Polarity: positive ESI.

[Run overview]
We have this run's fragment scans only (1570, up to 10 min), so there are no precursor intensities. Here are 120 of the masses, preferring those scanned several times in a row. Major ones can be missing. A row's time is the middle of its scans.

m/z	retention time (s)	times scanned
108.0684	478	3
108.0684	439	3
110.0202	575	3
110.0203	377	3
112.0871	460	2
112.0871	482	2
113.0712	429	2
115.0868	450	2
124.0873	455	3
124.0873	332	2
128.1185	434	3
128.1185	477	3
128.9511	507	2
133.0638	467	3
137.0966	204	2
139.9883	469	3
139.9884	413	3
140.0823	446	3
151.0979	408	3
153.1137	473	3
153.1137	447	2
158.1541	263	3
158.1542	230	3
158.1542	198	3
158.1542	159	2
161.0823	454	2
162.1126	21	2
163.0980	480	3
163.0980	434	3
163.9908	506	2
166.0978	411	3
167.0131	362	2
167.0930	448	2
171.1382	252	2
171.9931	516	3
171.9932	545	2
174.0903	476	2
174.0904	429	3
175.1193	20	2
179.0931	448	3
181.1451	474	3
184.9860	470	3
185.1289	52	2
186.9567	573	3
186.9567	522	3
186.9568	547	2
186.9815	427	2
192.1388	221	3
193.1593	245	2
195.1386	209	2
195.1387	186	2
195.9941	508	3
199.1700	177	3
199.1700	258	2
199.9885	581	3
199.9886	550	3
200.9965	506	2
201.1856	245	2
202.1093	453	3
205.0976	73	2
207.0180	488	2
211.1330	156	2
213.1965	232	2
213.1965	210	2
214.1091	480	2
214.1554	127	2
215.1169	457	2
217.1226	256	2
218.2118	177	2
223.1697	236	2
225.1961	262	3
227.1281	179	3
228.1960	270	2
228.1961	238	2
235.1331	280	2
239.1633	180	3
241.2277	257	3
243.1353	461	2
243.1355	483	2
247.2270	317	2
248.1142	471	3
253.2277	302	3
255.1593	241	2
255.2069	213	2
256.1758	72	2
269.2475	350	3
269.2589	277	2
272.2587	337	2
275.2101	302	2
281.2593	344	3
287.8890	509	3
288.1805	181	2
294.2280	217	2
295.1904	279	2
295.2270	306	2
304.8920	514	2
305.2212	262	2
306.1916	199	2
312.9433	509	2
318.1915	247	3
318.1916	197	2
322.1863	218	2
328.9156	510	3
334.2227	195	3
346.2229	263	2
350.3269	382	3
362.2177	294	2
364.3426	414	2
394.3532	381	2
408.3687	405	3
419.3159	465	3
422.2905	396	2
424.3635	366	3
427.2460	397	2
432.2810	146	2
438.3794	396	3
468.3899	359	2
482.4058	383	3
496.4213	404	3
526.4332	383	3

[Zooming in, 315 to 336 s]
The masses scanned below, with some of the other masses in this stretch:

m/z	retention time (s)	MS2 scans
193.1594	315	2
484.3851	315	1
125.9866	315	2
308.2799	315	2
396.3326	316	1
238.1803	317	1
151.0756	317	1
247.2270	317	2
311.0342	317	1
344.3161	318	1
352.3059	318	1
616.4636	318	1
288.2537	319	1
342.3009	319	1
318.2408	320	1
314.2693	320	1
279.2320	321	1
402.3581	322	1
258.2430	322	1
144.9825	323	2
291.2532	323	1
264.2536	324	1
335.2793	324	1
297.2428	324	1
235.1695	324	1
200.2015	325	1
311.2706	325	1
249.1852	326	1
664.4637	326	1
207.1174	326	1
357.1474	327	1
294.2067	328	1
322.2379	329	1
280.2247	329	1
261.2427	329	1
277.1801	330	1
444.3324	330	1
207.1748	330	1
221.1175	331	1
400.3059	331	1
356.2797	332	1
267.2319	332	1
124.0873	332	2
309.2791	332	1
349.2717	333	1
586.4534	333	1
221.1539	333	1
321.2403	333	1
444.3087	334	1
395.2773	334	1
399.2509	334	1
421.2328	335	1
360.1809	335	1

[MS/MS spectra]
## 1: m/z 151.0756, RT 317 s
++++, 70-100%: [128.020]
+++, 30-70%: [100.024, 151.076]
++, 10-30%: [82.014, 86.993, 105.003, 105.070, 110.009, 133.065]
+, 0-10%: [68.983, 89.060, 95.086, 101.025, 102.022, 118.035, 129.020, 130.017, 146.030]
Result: Tentative composition C9H11O2+. Possibly formed in the source. Much of the strong signal is not assigned to this ion.

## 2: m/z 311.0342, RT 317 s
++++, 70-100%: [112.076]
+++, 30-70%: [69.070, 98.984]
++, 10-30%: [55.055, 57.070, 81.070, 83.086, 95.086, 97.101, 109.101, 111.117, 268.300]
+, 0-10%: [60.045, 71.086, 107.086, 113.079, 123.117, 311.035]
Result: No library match. No formula scored well. By mass alone: 109.101 C8H13+, 107.086 C8H11+, 97.101 C7H13+, 95.086 C7H11+, 83.086 C6H11+, 81.070 C6H9+, 71.086 C5H11+, 69.070 C5H9+, 60.045 C2H6NO+, 57.070 C4H9+, 55.055 C4H7+.

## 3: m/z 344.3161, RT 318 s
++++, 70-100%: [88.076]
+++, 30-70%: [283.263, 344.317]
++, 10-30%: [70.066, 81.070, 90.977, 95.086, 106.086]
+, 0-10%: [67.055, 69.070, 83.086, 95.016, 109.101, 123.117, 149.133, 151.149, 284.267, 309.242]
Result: Tentatively N,N-bis(2-hydroxyethyl)hexadecanamide, CCCCCCCCCCCCCCCC(=O)N(CCO)CCO or a related isomer (C20H41NO3, [M+H]+). Estimated probability 0.61. Class: Fatty Acyls.
Peak assignments:
- 344.317: precursor
- 283.263: C18H35O2+ (C2H7NO lost)
- 151.149: C11H19+
- 123.117: C9H15+
- 109.101: C8H13+
- 106.086: C4H12NO2+
- 95.086: C7H11+
- 88.076: C4H10NO+
- 83.086: C6H11+
- 81.070: C6H9+
- 70.066: C4H8N+
- 69.070: C5H9+
- 67.055: C5H7+

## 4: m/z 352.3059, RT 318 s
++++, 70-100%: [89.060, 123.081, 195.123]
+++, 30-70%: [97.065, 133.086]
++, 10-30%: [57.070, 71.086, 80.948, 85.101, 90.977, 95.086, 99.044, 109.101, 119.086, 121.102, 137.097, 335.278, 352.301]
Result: Likely formula C18H38O5 ([M+NH4]+, ion C18H42NO5+). Estimated probability 0.75.
Possible structures for C18H38O5 [M+NH4]+ (probability):
- 2-[2-[2-(2-decoxyethoxy)ethoxy]ethoxy]ethanol, CCCCCCCCCCOCCOCCOCCOCCO: 43%
- not listed: 57%
Peak assignments:
- 195.123: C8H19O5+ (C10H23N lost)
- 137.097: C9H13O+
- 123.081: C8H11O+
- 121.102: C9H13+
- 119.086: C9H11+
- 109.101: C8H13+
- 99.044: C5H7O2+
- 97.065: C6H9O+
- 95.086: C7H11+
- 85.101: C6H13+
- 71.086: C5H11+
- 57.070: C4H9+

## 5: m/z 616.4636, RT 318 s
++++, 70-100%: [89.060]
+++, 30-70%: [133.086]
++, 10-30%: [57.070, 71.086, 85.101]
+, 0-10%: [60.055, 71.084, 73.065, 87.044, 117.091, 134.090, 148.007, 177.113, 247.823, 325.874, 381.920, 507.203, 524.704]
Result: Likely formula C30H62O11 ([M+NH4]+, ion C30H66NO11+). Estimated probability 0.95. Class: Organooxygen compounds.
Possible structures for C30H62O11 [M+NH4]+ (probability):
- CCCCCCCCCCOCCOCCOCCOCCOCCOCCOCCOCCOCCOCCO: 46%
- not listed: 54%
Peak assignments:
- 177.113: C8H17O4+
- 133.086: C6H13O3+
- 117.091: C6H13O2+
- 89.060: C4H9O2+
- 87.044: C4H7O2+
- 85.101: C6H13+
- 73.065: C4H9O+
- 71.086: C5H11+
- 57.070: C4H9+

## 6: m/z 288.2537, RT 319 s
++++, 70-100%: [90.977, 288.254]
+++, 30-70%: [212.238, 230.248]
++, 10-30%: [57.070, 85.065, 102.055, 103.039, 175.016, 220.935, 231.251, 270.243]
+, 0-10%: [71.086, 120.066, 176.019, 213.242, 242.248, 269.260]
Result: Likely formula C16H33NO3 ([M+H]+, ion C16H34NO3+). Estimated probability 0.90.
Peak assignments:
- 288.254: precursor
- 270.243: C16H32NO2+ (H2O lost)
- 242.248: C15H32NO+ (CH2O2 lost)
- 230.248: C14H32NO+ (C2H2O2 lost)
- 212.238: C14H30N+ (C2H4O3 lost)
- 120.066: C4H10NO3+ (C12H24 lost)
- 103.039: C4H7O3+ (C12H27N lost)
- 102.055: C4H8NO2+ (C12H26O lost)
- 85.065: C5H9O+
- 71.086: C5H11+
- 57.070: C4H9+

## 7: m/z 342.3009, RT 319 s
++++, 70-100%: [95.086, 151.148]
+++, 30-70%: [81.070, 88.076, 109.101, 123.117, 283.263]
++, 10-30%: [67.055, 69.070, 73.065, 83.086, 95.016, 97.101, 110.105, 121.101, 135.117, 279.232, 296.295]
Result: Ion formula C20H40NO3+; adduct and structure open. Estimated probability 1.00.
Peak assignments:
- 296.295: C19H38NO+ (CH2O2 lost)
- 283.263: C18H35O2+ (C2H5NO lost)
- 279.232: C18H31O2+
- 151.148: C11H19+ (C9H21NO3 lost)
- 135.117: C10H15+
- 123.117: C9H15+
- 121.101: C9H13+
- 109.101: C8H13+
- 97.101: C7H13+
- 95.086: C7H11+
- 83.086: C6H11+
- 81.070: C6H9+
- 73.065: C4H9O+
- 69.070: C5H9+
- 67.055: C5H7+

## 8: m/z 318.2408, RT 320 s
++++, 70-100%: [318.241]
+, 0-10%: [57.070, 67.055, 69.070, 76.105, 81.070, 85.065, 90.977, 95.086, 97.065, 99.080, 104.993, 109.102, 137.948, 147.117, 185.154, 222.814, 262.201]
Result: Ion formula C18H33NNaO2+; adduct and structure open. This ion alone may not settle the call. Estimated probability 0.98.
Peak assignments:
- 318.241: precursor
- 185.154: C11H21O2+ (C7H12NNa lost)
- 147.117: C11H15+
- 109.102: C8H13+
- 99.080: C6H11O+
- 97.065: C6H9O+
- 95.086: C7H11+
- 85.065: C5H9O+
- 81.070: C6H9+
- 69.070: C5H9+
- 67.055: C5H7+
- 57.070: C4H9+

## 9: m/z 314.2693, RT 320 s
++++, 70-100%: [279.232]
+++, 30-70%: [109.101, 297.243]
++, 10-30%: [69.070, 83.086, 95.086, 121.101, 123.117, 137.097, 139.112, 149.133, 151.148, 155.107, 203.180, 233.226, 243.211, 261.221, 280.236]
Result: Ion formula C18H36NO3+; adduct and structure open. Estimated probability 1.00.
Peak assignments:
- 297.243: C18H33O3+ (NH3 lost)
- 279.232: C18H31O2+ (H2O + NH3 lost)
- 261.221: C18H29O+ (2 H2O + NH3 lost)
- 243.211: C18H27+
- 233.226: C17H29+
- 203.180: C15H23+
- 155.107: C9H15O2+ (C9H21NO lost)
- 151.148: C11H19+ (C7H17NO3 lost)
- 149.133: C11H17+
- 139.112: C9H15O+ (C9H21NO2 lost)
- 137.097: C9H13O+
- 123.117: C9H15+ (C9H21NO3 lost)
- 121.101: C9H13+
- 109.101: C8H13+
- 95.086: C7H11+
- 83.086: C6H11+
- 69.070: C5H9+

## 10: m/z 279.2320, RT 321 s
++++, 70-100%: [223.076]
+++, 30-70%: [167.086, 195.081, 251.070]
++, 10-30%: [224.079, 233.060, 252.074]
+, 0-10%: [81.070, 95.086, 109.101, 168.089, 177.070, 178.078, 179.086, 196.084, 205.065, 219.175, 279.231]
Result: Tentative composition C18H31O2+. This ion alone may not settle the call. Much of the strong signal is not assigned to this ion.

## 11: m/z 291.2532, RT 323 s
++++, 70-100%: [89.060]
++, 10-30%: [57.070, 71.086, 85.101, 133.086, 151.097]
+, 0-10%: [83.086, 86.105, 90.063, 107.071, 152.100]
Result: Tentatively 2-[2-(2-decoxyethoxy)ethoxy]ethanol, CCCCCCCCCCOCCOCCOCCO or a related isomer (C16H34O4, [M+H]+). Estimated probability 0.54.
Peak assignments:
- 151.097: C6H15O4+ (C10H20 lost)
- 107.071: C4H11O3+ (C12H24O lost)
- 85.101: C6H13+
- 71.086: C5H11+
- 57.070: C4H9+

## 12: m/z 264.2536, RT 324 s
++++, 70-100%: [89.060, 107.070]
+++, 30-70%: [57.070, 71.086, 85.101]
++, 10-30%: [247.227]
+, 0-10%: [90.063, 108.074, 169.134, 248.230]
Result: Likely formula C14H30O3 ([M+NH4]+, ion C14H34NO3+). Estimated probability 0.97.
Possible structures for C14H30O3 [M+NH4]+ (probability):
- 2-(2-decoxyethoxy)ethanol, CCCCCCCCCCOCCOCCO: 24%
- 2-[2-(8-methylnonoxy)ethoxy]ethanol, CC(C)CCCCCCCOCCOCCO: 8%
- 2-[2-(7-methylnonoxy)ethoxy]ethanol, CCC(C)CCCCCCOCCOCCO: 4%
- not listed: 64%
Peak assignments:
- 247.227: C14H31O3+ (NH3 lost)
- 107.070: C4H11O3+ (C10H23N lost)
- 85.101: C6H13+
- 71.086: C5H11+
- 57.070: C4H9+

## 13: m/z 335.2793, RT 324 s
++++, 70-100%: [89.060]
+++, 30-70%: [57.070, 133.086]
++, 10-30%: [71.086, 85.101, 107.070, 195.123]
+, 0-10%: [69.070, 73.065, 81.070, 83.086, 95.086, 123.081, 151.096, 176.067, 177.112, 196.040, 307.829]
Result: Tentatively 2-[2-[2-(2-decoxyethoxy)ethoxy]ethoxy]ethanol, CCCCCCCCCCOCCOCCOCCOCCO or a related isomer (C18H38O5, [M+H]+). Estimated probability 0.69. Class: Organooxygen compounds.
Peak assignments:
- 195.123: C8H19O5+ (C10H20 lost)
- 151.096: C6H15O4+ (C12H24O lost)
- 123.081: C8H11O+
- 107.070: C4H11O3+
- 95.086: C7H11+
- 85.101: C6H13+
- 83.086: C6H11+
- 73.065: C4H9O+
- 71.086: C5H11+
- 57.070: C4H9+

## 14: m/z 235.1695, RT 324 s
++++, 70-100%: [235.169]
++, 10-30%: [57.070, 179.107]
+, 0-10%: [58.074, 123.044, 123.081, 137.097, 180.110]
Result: Ion formula C15H23O2+; adduct and structure open. Estimated probability 1.00.
Peak assignments:
- 235.169: precursor
- 179.107: C11H15O2+ (C4H8 lost)
- 123.044: C7H7O2+ (C8H16 lost)
- 57.070: C4H9+ (C11H14O2 lost)

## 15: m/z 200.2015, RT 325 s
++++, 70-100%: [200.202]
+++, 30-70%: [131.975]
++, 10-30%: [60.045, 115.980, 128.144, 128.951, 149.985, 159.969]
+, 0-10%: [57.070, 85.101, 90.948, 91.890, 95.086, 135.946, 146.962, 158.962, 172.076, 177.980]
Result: Tentative composition C12H26NO+. The call may need more than this one scan.

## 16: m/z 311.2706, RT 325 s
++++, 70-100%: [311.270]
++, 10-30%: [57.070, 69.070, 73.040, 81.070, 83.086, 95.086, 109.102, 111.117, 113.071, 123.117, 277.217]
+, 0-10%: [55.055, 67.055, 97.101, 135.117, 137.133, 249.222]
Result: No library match. Formula candidates: C18H35N2O2+ 0.29. By mass alone: 137.133 C10H17+, 135.117 C10H15+, 123.117 C9H15+, 113.071 C5H9N2O+, 111.117 C8H15+, 109.102 C8H13+, 97.101 C7H13+, 95.086 C7H11+, 83.086 C6H11+, 81.070 C6H9+, 73.040 C2H5N2O+, 69.070 C5H9+, 67.055 C5H7+, 57.070 C4H9+, 55.055 C4H7+.

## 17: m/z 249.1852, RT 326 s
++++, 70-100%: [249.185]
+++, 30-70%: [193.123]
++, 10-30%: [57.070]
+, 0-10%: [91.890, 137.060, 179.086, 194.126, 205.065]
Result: [M+H]+ of C16H24O2, probably 3',5'-Bis(tert-butyl)-4'-hydroxyacetophenone, CC(=O)c1cc(C(C)(C)C)c(O)c(C(C)(C)C)c1. Estimated probability 0.75.
Possible structures for C16H24O2 [M+H]+ (probability):
- 3',5'-Bis(tert-butyl)-4'-hydroxyacetophenone, CC(=O)c1cc(C(C)(C)C)c(O)c(C(C)(C)C)c1: 75%
- 1-(3,5-ditert-butyl-2-hydroxyphenyl)ethanone, CC(=O)c1cc(C(C)(C)C)cc(C(C)(C)C)c1O: 3%
- 7-tert-butyl-2,2,8-trimethyl-3,4-dihydrochromen-6-ol, Cc1c2c(cc(O)c1C(C)(C)C)CCC(C)(C)O2: 3%
- not listed: 19%
Peak assignments:
- 249.185: precursor
- 193.123: C12H17O2+ (C4H8 lost)
- 137.060: C8H9O2+ (C8H16 lost)
- 57.070: C4H9+ (C12H16O2 lost)

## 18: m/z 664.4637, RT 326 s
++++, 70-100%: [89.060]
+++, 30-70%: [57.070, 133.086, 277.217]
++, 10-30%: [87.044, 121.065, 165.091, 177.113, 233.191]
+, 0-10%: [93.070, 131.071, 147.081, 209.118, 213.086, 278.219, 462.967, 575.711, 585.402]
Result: Likely formula C34H62O11 ([M+NH4]+, ion C34H66NO11+). Estimated probability 0.96.
Possible structures for C34H62O11 [M+NH4]+ (probability):
- Oxtoxynol-10, CC(C)(C)CC(C)(C)c1ccc(OCCOCCOCCOCCOCCOCCOCCOCCOCCOCCO)cc1: 48%
- CCCCCCCCc1ccc(OCCOCCOCCOCCOCCOCCOCCOCCOCCOCCO)cc1: 10%
- not listed: 42%
Peak assignments:
- 585.402: C32H57O9+
- 277.217: C18H29O2+
- 233.191: C16H25O+
- 209.118: C12H17O3+
- 177.113: C8H17O4+
- 165.091: C10H13O2+
- 147.081: C10H11O+
- 133.086: C6H13O3+
- 131.071: C6H11O3+
- 121.065: C8H9O+
- 93.070: C7H9+
- 89.060: C4H9O2+
- 87.044: C4H7O2+
- 57.070: C4H9+

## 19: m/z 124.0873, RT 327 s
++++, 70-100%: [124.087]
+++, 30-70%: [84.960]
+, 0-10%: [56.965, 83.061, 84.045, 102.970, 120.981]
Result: Tentative composition C6H10N3+. Possibly formed in the source.

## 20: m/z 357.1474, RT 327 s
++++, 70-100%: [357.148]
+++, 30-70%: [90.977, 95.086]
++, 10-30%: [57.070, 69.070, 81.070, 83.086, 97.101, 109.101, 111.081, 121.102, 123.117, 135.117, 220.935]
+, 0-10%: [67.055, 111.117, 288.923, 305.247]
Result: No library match. No formula scored well. By mass alone: 135.117 C10H15+, 123.117 C9H15+, 121.102 C9H13+, 111.117 C8H15+, 111.081 C7H11O+, 109.101 C8H13+, 97.101 C7H13+, 95.086 C7H11+, 83.086 C6H11+, 81.070 C6H9+, 69.070 C5H9+, 67.055 C5H7+, 57.070 C4H9+.

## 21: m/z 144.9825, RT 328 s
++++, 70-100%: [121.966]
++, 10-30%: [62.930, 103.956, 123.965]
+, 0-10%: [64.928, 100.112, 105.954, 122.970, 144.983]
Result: Likely inorganic or metal-containing ion. Estimated probability 0.80.

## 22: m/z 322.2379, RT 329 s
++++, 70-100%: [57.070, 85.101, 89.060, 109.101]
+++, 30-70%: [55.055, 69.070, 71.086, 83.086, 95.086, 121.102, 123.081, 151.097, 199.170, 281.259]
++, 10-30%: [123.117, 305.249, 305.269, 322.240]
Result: Likely formula C19H28O3 ([M+NH4]+, ion C19H32NO3+). Estimated probability 0.87.
Peak assignments:
- 322.240: precursor
- 199.170: C12H23O2+ (C7H9NO lost)
- 123.117: C9H15+ (C10H17NO3 lost)
- 123.081: C8H11O+ (C11H21NO2 lost)
- 121.102: C9H13+
- 109.101: C8H13+
- 95.086: C7H11+
- 85.101: C6H13+
- 83.086: C6H11+
- 71.086: C5H11+
- 69.070: C5H9+
- 57.070: C4H9+
- 55.055: C4H7+

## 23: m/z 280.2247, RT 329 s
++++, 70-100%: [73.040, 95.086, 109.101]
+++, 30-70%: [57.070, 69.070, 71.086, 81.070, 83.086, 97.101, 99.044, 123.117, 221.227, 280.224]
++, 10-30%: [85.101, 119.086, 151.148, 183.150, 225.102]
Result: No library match. No formula scored well. By mass alone: 97.101 C7H13+, 85.101 C6H13+, 83.086 C6H11+, 73.040 C2H5N2O+, 71.086 C5H11+, 69.070 C5H9+, 57.070 C4H9+.

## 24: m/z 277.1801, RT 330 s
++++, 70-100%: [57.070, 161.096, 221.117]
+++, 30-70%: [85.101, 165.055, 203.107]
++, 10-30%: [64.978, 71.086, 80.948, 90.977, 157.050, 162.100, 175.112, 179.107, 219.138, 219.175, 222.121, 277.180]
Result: Likely formula C17H24O3 ([M+H]+, ion C17H25O3+). Estimated probability 0.85.
Peak assignments:
- 277.180: precursor
- 221.117: C13H17O3+ (C4H8 lost)
- 219.175: C15H23O+ (C2H2O2 lost)
- 219.138: C14H19O2+ (C3H6O lost)
- 203.107: C13H15O2+ (C4H10O lost)
- 179.107: C11H15O2+ (C6H10O lost)
- 175.112: C12H15O+ (C5H10O2 lost)
- 165.055: C9H9O3+ (C8H16 lost)
- 161.096: C11H13O+ (C6H12O2 lost)
- 85.101: C6H13+ (C11H12O3 lost)
- 71.086: C5H11+
- 57.070: C4H9+

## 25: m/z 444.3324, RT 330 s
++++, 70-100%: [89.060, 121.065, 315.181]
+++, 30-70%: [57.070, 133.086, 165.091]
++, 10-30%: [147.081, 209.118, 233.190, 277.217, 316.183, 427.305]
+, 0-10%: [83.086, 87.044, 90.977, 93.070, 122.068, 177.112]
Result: [M+NH4]+ of C24H42O6, probably CC(C)(C)CC(C)(C)c1ccc(OCCOCCOCCOCCOCCO)cc1. Estimated probability 0.76.
Possible structures for C24H42O6 [M+NH4]+ (probability):
- CC(C)(C)CC(C)(C)c1ccc(OCCOCCOCCOCCOCCO)cc1: 76%
- not listed: 24%
Peak assignments:
- 427.305: C24H43O6+ (NH3 lost)
- 315.181: C16H27O6+ (C8H19N lost)
- 233.190: C16H25O+
- 209.118: C12H17O3+
- 165.091: C10H13O2+
- 147.081: C10H11O+
- 121.065: C8H9O+
- 93.070: C7H9+
- 87.044: C4H7O2+
- 83.086: C6H11+
- 57.070: C4H9+

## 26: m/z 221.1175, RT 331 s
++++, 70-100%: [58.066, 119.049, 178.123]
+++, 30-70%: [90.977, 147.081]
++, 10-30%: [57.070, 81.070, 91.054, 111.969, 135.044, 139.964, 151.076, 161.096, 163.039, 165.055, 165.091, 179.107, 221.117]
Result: Likely formula C13H16O3 ([M+H]+, ion C13H17O3+). Estimated probability 0.80.
Peak assignments:
- 221.117: precursor
- 179.107: C11H15O2+ (C2H2O lost)
- 165.091: C10H13O2+ (C3H4O lost)
- 165.055: C9H9O3+ (C4H8 lost)
- 163.039: C9H7O3+ (C4H10 lost)
- 161.096: C11H13O+ (C2H4O2 lost)
- 151.076: C9H11O2+ (C4H6O lost)
- 147.081: C10H11O+ (C3H6O2 lost)
- 135.044: C8H7O2+ (C5H10O lost)
- 119.049: C8H7O+ (C5H10O2 lost)
- 91.054: C7H7+ (C6H10O3 lost)
- 81.070: C6H9+ (C7H8O3 lost)
- 57.070: C4H9+ (C9H8O3 lost)

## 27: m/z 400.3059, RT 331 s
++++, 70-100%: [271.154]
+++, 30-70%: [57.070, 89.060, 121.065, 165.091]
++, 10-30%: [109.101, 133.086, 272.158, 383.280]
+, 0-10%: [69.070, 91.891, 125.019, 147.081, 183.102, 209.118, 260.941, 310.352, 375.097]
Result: [M+NH4]+ of C22H38O5, probably Triton X-45(n=4), CC(C)(C)CC(C)(C)c1ccc(OCCOCCOCCOCCO)cc1. Estimated probability 0.78.
Possible structures for C22H38O5 [M+NH4]+ (probability):
- Triton X-45(n=4), CC(C)(C)CC(C)(C)c1ccc(OCCOCCOCCOCCO)cc1: 78%
- not listed: 22%
Peak assignments:
- 383.280: C22H39O5+ (NH3 lost)
- 271.154: C14H23O5+ (C8H19N lost)
- 209.118: C12H17O3+
- 183.102: C10H15O3+
- 165.091: C10H13O2+
- 147.081: C10H11O+
- 121.065: C8H9O+
- 109.101: C8H13+
- 69.070: C5H9+
- 57.070: C4H9+

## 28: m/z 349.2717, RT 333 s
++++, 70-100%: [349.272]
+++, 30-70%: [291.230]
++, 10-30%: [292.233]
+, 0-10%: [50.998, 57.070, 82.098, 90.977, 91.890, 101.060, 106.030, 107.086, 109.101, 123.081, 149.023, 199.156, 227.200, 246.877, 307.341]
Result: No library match. No formula scored well.

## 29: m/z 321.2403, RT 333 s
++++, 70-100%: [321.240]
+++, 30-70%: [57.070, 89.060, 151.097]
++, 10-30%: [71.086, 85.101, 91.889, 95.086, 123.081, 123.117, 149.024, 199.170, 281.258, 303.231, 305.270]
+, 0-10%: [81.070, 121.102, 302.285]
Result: Tentative composition C18H34NaO3+. This ion alone may not settle the call. Estimated probability 0.80.
Peak assignments:
- 321.240: precursor
- 303.231: C18H32NaO2+ (H2O lost)
- 199.170: C12H23O2+ (C6H11NaO lost)
- 123.117: C9H15+ (C9H19NaO3 lost)
- 123.081: C8H11O+
- 121.102: C9H13+
- 95.086: C7H11+
- 85.101: C6H13+
- 81.070: C6H9+
- 71.086: C5H11+
- 57.070: C4H9+

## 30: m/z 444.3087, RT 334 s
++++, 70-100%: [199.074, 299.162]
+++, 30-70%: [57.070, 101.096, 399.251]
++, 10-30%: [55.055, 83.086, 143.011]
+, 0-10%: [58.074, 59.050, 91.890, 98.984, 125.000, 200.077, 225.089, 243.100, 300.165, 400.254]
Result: Likely formula C20H43O7P ([M+NH4]+, ion C20H47NO7P+). Estimated probability 0.87. Class: Organic phosphoric acids and derivatives.
Peak assignments:
- 399.251: C18H40O7P+ (C2H7N lost)
- 299.162: C12H28O6P+ (C8H19NO lost)
- 199.074: C6H16O5P+
- 143.011: C2H8O5P+
- 101.096: C6H13O+
- 98.984: H4O4P+
- 83.086: C6H11+
- 59.050: C3H7O+
- 57.070: C4H9+
- 55.055: C4H7+

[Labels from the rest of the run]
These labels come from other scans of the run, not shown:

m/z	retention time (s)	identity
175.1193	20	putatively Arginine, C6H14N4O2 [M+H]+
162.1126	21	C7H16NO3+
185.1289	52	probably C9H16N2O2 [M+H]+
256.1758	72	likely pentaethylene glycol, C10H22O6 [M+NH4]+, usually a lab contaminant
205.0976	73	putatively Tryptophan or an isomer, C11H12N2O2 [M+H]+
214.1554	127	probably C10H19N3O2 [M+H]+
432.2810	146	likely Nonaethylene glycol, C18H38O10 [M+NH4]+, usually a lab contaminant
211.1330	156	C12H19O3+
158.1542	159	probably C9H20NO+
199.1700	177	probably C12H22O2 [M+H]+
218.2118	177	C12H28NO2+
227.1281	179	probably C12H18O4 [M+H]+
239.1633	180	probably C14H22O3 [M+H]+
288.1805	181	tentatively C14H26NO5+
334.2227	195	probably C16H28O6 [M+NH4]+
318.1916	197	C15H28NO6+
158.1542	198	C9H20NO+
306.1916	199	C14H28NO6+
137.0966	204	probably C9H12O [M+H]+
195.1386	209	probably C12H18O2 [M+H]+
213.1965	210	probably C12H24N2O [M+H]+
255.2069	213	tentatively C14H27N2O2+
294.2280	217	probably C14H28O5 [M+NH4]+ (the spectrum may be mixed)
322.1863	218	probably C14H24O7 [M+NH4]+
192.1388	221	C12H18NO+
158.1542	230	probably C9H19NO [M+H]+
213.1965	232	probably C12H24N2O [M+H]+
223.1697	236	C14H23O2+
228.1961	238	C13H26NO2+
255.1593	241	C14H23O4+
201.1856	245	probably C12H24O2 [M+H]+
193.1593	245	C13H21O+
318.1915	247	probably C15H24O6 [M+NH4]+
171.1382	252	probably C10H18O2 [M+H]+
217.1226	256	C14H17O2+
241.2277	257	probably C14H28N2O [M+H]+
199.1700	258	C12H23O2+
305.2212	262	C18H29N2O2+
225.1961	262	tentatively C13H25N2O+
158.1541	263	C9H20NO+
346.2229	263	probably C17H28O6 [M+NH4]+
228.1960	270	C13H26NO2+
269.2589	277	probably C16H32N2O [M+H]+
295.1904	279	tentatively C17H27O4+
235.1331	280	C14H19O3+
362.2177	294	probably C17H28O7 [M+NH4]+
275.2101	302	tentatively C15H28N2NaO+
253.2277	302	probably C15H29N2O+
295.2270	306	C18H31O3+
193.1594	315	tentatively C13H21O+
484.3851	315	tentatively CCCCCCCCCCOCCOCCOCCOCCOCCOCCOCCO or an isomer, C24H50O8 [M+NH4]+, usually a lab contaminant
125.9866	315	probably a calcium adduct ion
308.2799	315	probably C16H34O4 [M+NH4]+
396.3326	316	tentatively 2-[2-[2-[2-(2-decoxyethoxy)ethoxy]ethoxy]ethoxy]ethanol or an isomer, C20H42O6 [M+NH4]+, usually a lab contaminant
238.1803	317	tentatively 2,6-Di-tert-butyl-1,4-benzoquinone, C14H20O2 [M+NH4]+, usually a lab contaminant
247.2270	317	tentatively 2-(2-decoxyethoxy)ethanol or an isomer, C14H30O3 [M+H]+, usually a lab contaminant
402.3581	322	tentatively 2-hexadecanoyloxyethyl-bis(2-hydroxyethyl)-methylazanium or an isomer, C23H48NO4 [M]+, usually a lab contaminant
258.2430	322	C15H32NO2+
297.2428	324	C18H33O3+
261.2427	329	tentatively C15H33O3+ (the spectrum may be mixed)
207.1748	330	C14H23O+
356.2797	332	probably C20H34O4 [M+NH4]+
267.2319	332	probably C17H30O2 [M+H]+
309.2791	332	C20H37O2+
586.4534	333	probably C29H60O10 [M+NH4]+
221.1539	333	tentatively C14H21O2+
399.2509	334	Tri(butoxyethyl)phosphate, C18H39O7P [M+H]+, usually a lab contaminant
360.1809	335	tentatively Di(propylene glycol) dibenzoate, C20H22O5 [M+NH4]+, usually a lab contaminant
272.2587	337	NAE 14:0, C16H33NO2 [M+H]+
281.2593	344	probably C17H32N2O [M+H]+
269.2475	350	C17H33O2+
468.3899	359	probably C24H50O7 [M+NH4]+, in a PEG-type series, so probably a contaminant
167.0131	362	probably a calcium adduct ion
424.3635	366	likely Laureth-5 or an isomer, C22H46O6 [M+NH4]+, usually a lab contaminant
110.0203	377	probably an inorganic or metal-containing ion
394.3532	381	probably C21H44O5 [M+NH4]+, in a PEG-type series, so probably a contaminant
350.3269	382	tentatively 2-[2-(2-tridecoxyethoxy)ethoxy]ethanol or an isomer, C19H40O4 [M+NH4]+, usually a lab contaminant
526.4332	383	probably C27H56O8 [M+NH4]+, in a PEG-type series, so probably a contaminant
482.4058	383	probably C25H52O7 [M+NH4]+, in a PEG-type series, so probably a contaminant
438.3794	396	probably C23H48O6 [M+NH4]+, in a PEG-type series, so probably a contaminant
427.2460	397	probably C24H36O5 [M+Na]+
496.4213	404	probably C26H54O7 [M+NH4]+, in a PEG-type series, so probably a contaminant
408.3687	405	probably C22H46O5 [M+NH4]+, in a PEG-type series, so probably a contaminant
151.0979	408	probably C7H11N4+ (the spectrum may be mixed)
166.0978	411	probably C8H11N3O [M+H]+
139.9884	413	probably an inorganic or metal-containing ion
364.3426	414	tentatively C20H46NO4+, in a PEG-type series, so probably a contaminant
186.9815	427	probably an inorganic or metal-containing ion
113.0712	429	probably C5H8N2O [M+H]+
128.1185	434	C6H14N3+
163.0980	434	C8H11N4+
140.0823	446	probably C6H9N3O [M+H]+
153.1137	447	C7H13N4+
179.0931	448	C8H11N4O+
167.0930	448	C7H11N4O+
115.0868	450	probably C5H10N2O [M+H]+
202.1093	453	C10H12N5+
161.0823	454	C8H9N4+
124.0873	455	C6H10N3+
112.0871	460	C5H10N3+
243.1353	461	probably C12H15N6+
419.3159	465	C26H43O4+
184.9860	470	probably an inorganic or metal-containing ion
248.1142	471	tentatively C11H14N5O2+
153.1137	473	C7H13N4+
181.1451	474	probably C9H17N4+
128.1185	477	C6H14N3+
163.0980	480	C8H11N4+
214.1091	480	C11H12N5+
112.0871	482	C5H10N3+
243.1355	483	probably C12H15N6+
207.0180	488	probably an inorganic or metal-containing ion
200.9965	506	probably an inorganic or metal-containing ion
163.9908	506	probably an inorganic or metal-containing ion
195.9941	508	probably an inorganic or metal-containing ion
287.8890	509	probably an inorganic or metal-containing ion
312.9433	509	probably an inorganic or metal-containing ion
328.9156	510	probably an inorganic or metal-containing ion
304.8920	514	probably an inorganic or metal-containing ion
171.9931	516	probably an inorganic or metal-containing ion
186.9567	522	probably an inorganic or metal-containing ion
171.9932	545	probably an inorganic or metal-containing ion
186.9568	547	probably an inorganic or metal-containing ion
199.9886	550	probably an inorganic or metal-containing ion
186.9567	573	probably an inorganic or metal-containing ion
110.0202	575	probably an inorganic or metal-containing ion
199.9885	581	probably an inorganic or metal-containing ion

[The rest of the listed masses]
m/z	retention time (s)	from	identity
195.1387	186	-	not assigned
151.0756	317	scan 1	tentatively C9H11O2+ (the spectrum may be mixed)
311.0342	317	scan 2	not assigned
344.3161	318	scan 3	tentatively N,N-bis(2-hydroxyethyl)hexadecanamide or an isomer, C20H41NO3 [M+H]+, usually a lab contaminant
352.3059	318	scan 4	probably C18H38O5 [M+NH4]+
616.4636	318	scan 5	probably C30H62O11 [M+NH4]+
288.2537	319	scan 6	probably C16H33NO3 [M+H]+
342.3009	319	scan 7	C20H40NO3+
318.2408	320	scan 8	probably C18H33NNaO2+
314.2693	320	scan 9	C18H36NO3+
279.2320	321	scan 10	tentatively C18H31O2+ (the spectrum may be mixed)
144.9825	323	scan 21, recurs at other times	probably an inorganic or metal-containing ion (perhaps background, or a peak's tail)
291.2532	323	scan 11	tentatively 2-[2-(2-decoxyethoxy)ethoxy]ethanol or an isomer, C16H34O4 [M+H]+, usually a lab contaminant
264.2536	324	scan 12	probably C14H30O3 [M+NH4]+
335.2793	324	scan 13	tentatively 2-[2-[2-(2-decoxyethoxy)ethoxy]ethoxy]ethanol or an isomer, C18H38O5 [M+H]+, usually a lab contaminant
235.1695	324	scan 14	C15H23O2+
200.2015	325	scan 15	tentatively C12H26NO+
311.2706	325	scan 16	not assigned
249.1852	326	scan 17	likely 3',5'-Bis(tert-butyl)-4'-hydroxyacetophenone, C16H24O2 [M+H]+, usually a lab contaminant
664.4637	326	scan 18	probably C34H62O11 [M+NH4]+
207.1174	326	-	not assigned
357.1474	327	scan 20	not assigned
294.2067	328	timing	probably [M+NH4]+ of the molecule that gives 277.1801 (C17H24O3)
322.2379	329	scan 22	probably C19H28O3 [M+NH4]+
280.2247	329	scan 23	not assigned
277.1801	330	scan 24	probably C17H24O3 [M+H]+
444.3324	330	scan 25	likely CC(C)(C)CC(C)(C)c1ccc(OCCOCCOCCOCCOCCO)cc1, C24H42O6 [M+NH4]+, usually a lab contaminant
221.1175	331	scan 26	probably C13H16O3 [M+H]+
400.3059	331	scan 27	likely Triton X-45(n=4), C22H38O5 [M+NH4]+, usually a lab contaminant
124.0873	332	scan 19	tentatively C6H10N3+
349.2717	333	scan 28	not assigned
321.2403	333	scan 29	tentatively C18H34NaO3+
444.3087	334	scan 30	probably C20H43O7P [M+NH4]+
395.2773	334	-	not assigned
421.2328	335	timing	probably [M+Na]+ of the molecule that gives 399.2509 (Tri(butoxyethyl)phosphate), usually a lab contaminant
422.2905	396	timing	probably [M+NH4]+ of the molecule that gives 427.2460 (C24H36O5)
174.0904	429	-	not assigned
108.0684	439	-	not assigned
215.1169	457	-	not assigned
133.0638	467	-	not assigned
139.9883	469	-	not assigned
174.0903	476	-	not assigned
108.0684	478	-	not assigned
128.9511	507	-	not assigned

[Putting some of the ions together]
- At 330 s, 2 masses probably come from one molecule, C17H24O3: 277.1801 [M+H]+ and 294.2067 [M+NH4]+.
- At 334 s, 2 masses probably come from one molecule, Tri(butoxyethyl)phosphate (C18H39O7P), usually a lab contaminant: 399.2509 [M+H]+ and 421.2328 [M+Na]+.
- At 397 s, 2 masses probably come from one molecule, C24H36O5: 427.2460 [M+Na]+ and 422.2905 [M+NH4]+.